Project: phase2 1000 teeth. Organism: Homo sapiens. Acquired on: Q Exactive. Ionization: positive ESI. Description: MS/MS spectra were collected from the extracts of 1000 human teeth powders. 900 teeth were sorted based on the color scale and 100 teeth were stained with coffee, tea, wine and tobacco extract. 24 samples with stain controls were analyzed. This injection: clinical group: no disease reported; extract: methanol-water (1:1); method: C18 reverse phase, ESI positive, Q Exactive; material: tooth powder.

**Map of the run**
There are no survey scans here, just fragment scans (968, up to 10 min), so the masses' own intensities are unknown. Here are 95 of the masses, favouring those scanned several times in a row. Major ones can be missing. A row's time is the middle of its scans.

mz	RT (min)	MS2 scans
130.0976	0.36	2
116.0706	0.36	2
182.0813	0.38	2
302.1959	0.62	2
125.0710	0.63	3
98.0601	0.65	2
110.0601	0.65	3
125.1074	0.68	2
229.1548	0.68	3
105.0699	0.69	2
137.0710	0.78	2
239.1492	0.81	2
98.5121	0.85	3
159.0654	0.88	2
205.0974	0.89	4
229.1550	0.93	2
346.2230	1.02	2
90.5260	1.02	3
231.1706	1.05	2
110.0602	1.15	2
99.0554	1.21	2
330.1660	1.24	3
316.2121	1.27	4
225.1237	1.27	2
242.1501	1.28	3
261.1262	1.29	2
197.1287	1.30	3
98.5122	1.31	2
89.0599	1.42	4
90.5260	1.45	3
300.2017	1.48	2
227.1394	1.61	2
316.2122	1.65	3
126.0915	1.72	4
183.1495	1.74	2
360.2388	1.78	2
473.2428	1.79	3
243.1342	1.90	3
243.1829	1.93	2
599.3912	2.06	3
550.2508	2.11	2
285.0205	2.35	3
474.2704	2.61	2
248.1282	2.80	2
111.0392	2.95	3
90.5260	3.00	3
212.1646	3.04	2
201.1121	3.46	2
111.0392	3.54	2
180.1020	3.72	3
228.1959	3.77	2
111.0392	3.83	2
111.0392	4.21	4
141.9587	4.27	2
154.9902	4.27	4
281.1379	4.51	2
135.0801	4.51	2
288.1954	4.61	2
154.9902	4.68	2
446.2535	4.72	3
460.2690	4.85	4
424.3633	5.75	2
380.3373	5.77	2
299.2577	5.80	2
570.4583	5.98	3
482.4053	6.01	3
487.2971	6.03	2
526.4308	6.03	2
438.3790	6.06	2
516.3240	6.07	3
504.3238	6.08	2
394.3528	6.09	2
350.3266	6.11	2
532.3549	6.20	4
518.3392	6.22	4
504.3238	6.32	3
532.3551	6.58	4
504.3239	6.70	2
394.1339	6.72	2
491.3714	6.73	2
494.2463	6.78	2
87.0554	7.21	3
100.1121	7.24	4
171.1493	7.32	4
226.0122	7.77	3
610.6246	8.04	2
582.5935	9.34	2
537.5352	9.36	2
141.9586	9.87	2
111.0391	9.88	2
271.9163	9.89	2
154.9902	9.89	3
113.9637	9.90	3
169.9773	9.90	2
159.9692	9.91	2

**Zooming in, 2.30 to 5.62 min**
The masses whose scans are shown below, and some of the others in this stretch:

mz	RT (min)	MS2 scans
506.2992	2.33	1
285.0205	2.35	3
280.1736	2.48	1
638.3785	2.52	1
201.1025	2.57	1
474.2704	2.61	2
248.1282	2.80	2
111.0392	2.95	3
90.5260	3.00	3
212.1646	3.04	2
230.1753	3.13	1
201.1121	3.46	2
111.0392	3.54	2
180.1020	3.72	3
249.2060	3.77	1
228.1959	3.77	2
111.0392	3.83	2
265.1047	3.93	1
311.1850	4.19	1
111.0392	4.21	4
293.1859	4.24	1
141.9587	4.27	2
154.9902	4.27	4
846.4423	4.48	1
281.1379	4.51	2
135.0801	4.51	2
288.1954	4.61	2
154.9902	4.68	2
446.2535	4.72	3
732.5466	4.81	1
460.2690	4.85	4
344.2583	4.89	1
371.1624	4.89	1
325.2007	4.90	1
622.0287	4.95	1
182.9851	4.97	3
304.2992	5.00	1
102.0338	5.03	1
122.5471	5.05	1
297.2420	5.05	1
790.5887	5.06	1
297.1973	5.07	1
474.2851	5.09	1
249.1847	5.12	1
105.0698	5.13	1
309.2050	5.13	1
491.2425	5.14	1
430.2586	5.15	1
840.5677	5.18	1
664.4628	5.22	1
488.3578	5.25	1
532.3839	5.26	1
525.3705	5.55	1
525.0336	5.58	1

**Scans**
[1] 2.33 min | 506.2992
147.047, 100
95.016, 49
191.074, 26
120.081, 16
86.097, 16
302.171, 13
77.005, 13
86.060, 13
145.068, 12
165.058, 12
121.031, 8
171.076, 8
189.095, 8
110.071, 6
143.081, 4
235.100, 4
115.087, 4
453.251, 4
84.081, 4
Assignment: Fragments with one fitting formula: 171.076 C7H11N2O3+, 120.081 C8H10N+, 110.071 C5H8N3+, 86.097 C5H12N+, 86.060 C4H8NO+. Often a marker: 120.081 (phenylalanine immonium), 86.097 (leucine or isoleucine immonium); isomers are possible. Formula: undetermined. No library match.

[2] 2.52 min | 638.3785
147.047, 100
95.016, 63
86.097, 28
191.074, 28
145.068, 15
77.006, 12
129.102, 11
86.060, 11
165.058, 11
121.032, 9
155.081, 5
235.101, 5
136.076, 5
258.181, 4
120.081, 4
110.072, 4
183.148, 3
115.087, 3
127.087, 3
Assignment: Fragments with one fitting formula: 129.102 C6H13N2O+, 86.097 C5H12N+, 86.060 C4H8NO+. Often a marker: 86.097 (leucine or isoleucine immonium); isomers are possible. Formula: undetermined. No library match.

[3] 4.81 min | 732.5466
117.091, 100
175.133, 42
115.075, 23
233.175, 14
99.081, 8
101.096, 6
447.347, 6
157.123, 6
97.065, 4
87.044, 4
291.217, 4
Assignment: Likely PPG (12), CC(O)COC(C)COC(C)COC(C)COC(C)COC(C)COC(C)COC(C)COC(C)COC(C)COC(C)COC(C)CO (C36H74O13, [M+NH4]+). Class: Organooxygen compounds.
Peaks:
  87.044 = C4H7O2+
  97.065 = C6H9O+
  99.081 = C6H11O+
  101.096 = C6H13O+
  115.075 = C6H11O2+
  117.091 = C6H13O2+
  157.123 = C9H17O2+
  175.133 = C9H19O3+
  233.175 = C12H25O4+
Possible structures for C36H74O13 [M+NH4]+ (probability):
  89% PPG (12), CC(O)COC(C)COC(C)COC(C)COC(C)COC(C)COC(C)COC(C)COC(C)COC(C)COC(C)COC(C)CO
  11% something else

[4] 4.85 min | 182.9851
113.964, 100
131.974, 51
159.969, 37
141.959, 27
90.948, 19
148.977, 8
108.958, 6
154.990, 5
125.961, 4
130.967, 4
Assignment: Likely inorganic or metal-containing ion.

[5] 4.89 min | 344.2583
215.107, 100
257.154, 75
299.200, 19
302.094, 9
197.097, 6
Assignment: Tentative composition C22H34NO2+.
Peaks:
  215.107 = C14H15O2+ (C8H19N lost)
  257.154 = C17H21O2+ (C5H13N lost)
  299.200 = C20H27O2+ (C2H7N lost)

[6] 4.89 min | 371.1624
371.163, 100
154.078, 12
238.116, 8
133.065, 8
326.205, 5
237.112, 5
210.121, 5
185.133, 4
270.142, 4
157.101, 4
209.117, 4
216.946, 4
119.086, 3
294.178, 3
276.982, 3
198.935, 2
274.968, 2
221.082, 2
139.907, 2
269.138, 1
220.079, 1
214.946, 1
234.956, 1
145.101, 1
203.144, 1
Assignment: Likely siloxane background ion. A better scan would help confirm this.

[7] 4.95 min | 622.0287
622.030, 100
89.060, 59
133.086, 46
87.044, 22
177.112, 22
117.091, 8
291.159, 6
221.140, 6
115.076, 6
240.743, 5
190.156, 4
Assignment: Fragments with one fitting formula: 133.086 C6H13O3+, 115.076 C6H11O2+, 89.060 C4H9O2+, 87.044 C4H7O2+. Often a marker: 133.086 (polyethylene glycol unit), 89.060 (polyethylene glycol unit); isomers are possible. Formula: undetermined. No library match.

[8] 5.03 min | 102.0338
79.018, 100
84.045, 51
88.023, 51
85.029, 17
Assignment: Formula: undetermined. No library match.

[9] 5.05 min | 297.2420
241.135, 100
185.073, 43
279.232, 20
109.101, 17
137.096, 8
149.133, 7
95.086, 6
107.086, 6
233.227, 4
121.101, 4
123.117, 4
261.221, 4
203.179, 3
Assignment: Ion C18H33O3+, likely [M+H]+ of C18H32O3; structure open. Some main peaks are unassigned, so the spectrum may be mixed.

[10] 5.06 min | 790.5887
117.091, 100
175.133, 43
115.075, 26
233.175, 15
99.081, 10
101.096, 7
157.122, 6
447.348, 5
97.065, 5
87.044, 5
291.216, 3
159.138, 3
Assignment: Likely CC(O)COC(C)COC(C)COC(C)COC(C)COC(C)COC(C)COC(C)COC(C)COC(C)COC(C)COC(C)COC(C)CO (C39H80O14, [M+NH4]+). Class: Organooxygen compounds.
Peaks:
  87.044 = C4H7O2+
  97.065 = C6H9O+
  99.081 = C6H11O+
  101.096 = C6H13O+
  115.075 = C6H11O2+
  117.091 = C6H13O2+
  157.122 = C9H17O2+
  175.133 = C9H19O3+
  233.175 = C12H25O4+
Possible structures for C39H80O14 [M+NH4]+ (probability):
  76% CC(O)COC(C)COC(C)COC(C)COC(C)COC(C)COC(C)COC(C)COC(C)COC(C)COC(C)COC(C)COC(C)CO
  24% something else

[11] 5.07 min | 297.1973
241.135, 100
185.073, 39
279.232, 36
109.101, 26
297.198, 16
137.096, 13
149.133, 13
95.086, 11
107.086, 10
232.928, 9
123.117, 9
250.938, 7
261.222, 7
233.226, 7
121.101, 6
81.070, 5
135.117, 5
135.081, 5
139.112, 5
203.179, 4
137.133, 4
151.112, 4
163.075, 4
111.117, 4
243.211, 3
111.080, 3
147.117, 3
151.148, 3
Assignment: Tentative composition C19H25N2O+. Possibly formed in the source.

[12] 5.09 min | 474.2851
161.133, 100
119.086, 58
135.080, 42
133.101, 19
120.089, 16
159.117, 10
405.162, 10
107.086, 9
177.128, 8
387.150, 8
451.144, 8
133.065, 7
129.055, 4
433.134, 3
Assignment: Ion C27H40NO6+, likely [M+NH4]+ of C27H36O6; structure open.
Peaks:
  107.086 = C8H11+
  119.086 = C9H11+
  133.065 = C9H9O+
  133.101 = C10H13+
  135.080 = C9H11O+
  159.117 = C12H15+
  161.133 = C12H17+
  177.128 = C12H17O+

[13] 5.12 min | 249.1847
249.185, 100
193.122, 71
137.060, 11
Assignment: Likely 3',5'-Bis(tert-butyl)-4'-hydroxyacetophenone, CC(=O)c1cc(C(C)(C)C)c(O)c(C(C)(C)C)c1 (C16H24O2, [M+H]+).
Peaks:
  137.060 = C8H9O2+ (C8H16 lost)
  193.122 = C12H17O2+ (*c1cc(C(C)=O)cc(C(C)(C)C)c1O)
  249.185 = C16H25O2+ precursor
Possible structures for C16H24O2 [M+H]+ (probability):
  86% 3',5'-Bis(tert-butyl)-4'-hydroxyacetophenone, CC(=O)c1cc(C(C)(C)C)c(O)c(C(C)(C)C)c1
  4% 1-(3,5-dibutyl-4-hydroxyphenyl)ethanone, CCCCc1cc(C(C)=O)cc(CCCC)c1O
  10% something else

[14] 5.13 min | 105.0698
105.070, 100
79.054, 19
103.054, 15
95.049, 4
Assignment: The ion is C8H9+.

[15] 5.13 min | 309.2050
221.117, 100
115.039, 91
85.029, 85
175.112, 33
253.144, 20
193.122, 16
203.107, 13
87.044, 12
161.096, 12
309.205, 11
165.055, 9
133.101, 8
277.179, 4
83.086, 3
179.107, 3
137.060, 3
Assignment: Ion C18H29O4+, likely [M+H]+ of C18H28O4; structure open.
Peaks:
  85.029 = C4H5O2+
  87.044 = C4H7O2+
  115.039 = C5H7O3+ (C13H22O lost)
  133.101 = C10H13+ (C8H16O4 lost)
  161.096 = C11H13O+ (C7H16O3 lost)
  165.055 = C9H9O3+ (C9H20O lost)
  175.112 = C12H15O+ (C6H14O3 lost)
  193.122 = C12H17O2+ (C6H12O2 lost)
  221.117 = C13H17O3+ (C5H12O lost)
  253.144 = C14H21O4+ (C4H8 lost)
  309.205 = C18H29O4+ precursor

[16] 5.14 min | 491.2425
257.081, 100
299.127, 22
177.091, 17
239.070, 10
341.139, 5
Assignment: Ion C30H35O6+, likely [M+H]+ of C30H34O6; structure open.
Peaks:
  177.091 = C11H13O2+
  239.070 = C15H11O3+
  257.081 = C15H13O4+
  299.127 = C18H19O4+ (C12H16O2 lost)
  341.139 = C20H21O5+ (C10H14O lost)

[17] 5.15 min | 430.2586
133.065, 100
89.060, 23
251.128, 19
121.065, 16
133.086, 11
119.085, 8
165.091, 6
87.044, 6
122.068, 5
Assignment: Tentative composition C25H36NO5+.
Peaks:
  87.044 = C4H7O2+
  119.085 = C9H11+
  121.065 = C8H9O+
  133.065 = C9H9O+
  165.091 = C10H13O2+
  251.128 = C14H19O4+ (C11H17NO lost)

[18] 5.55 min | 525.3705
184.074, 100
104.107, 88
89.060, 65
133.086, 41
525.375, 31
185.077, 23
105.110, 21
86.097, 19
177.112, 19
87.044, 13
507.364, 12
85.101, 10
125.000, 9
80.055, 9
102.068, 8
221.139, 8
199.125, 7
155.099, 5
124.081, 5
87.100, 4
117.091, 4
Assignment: Fragments with one fitting formula: 133.086 C6H13O3+, 104.107 C5H14NO+, 89.060 C4H9O2+, 87.044 C4H7O2+, 86.097 C5H12N+, 85.101 C6H13+. Often a marker: 133.086 (polyethylene glycol unit), 104.107 (choline), 89.060 (polyethylene glycol unit); isomers are possible. Formula: undetermined. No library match.

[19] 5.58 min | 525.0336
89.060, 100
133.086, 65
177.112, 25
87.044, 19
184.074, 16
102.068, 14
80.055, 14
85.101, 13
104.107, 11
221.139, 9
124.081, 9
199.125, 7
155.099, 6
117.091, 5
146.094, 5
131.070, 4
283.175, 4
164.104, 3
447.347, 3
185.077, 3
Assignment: Fragments with one fitting formula: 133.086 C6H13O3+, 117.091 C6H13O2+, 104.107 C5H14NO+, 89.060 C4H9O2+, 87.044 C4H7O2+, 85.101 C6H13+. Often a marker: 133.086 (polyethylene glycol unit), 89.060 (polyethylene glycol unit); isomers are possible. Formula: undetermined. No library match.

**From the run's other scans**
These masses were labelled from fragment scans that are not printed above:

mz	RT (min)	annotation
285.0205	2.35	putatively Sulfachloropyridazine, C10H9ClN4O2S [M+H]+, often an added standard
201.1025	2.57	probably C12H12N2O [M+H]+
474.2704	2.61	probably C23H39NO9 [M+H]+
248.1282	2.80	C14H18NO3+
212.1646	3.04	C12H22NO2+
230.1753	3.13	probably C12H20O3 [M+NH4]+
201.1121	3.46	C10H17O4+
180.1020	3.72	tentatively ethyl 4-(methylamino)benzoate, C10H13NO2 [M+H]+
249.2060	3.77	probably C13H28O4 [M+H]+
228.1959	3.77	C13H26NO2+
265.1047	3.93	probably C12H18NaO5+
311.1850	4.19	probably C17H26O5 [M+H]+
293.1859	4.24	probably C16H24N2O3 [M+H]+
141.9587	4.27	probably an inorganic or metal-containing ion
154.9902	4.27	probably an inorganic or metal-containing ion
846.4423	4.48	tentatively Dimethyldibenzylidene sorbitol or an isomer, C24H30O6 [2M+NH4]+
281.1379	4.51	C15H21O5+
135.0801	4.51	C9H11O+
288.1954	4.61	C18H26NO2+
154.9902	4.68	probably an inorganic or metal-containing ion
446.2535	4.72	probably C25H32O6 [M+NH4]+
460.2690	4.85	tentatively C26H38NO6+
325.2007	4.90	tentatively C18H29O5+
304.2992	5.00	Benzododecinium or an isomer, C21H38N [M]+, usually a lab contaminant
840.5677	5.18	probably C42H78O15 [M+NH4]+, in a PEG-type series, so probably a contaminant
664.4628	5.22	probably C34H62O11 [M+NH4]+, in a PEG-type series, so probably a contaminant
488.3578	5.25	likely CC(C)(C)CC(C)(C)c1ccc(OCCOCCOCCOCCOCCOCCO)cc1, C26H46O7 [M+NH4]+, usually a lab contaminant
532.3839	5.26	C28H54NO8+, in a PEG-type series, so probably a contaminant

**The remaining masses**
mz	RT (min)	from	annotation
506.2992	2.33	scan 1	no label
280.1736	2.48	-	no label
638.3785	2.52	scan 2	no label
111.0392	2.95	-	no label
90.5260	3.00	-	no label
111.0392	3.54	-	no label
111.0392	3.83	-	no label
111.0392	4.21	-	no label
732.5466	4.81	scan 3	likely PPG (12), C36H74O13 [M+NH4]+, usually a lab contaminant
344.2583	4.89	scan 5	tentatively C22H34NO2+
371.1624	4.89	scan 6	probably a siloxane background ion
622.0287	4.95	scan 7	no label
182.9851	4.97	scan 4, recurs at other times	probably an inorganic or metal-containing ion (perhaps background, or a peak's tail)
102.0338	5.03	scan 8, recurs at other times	no label (perhaps background, or a peak's tail)
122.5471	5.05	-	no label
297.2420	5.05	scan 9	probably C18H32O3 [M+H]+ (the spectrum may be mixed)
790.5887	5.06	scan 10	likely CC(O)COC(C)COC(C)COC(C)COC(C)COC(C)COC(C)COC(C)COC(C)COC(C)COC(C)COC(C)COC(C)CO, C39H80O14 [M+NH4]+, usually a lab contaminant
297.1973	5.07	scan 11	tentatively C19H25N2O+
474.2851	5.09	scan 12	probably C27H36O6 [M+NH4]+
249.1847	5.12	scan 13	likely 3',5'-Bis(tert-butyl)-4'-hydroxyacetophenone, C16H24O2 [M+H]+, usually a lab contaminant
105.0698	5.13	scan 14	probably C8H9+
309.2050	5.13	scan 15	probably C18H28O4 [M+H]+
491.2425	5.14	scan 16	probably C30H34O6 [M+H]+
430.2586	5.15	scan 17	tentatively C25H36NO5+
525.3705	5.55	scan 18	no label
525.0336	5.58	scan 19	no label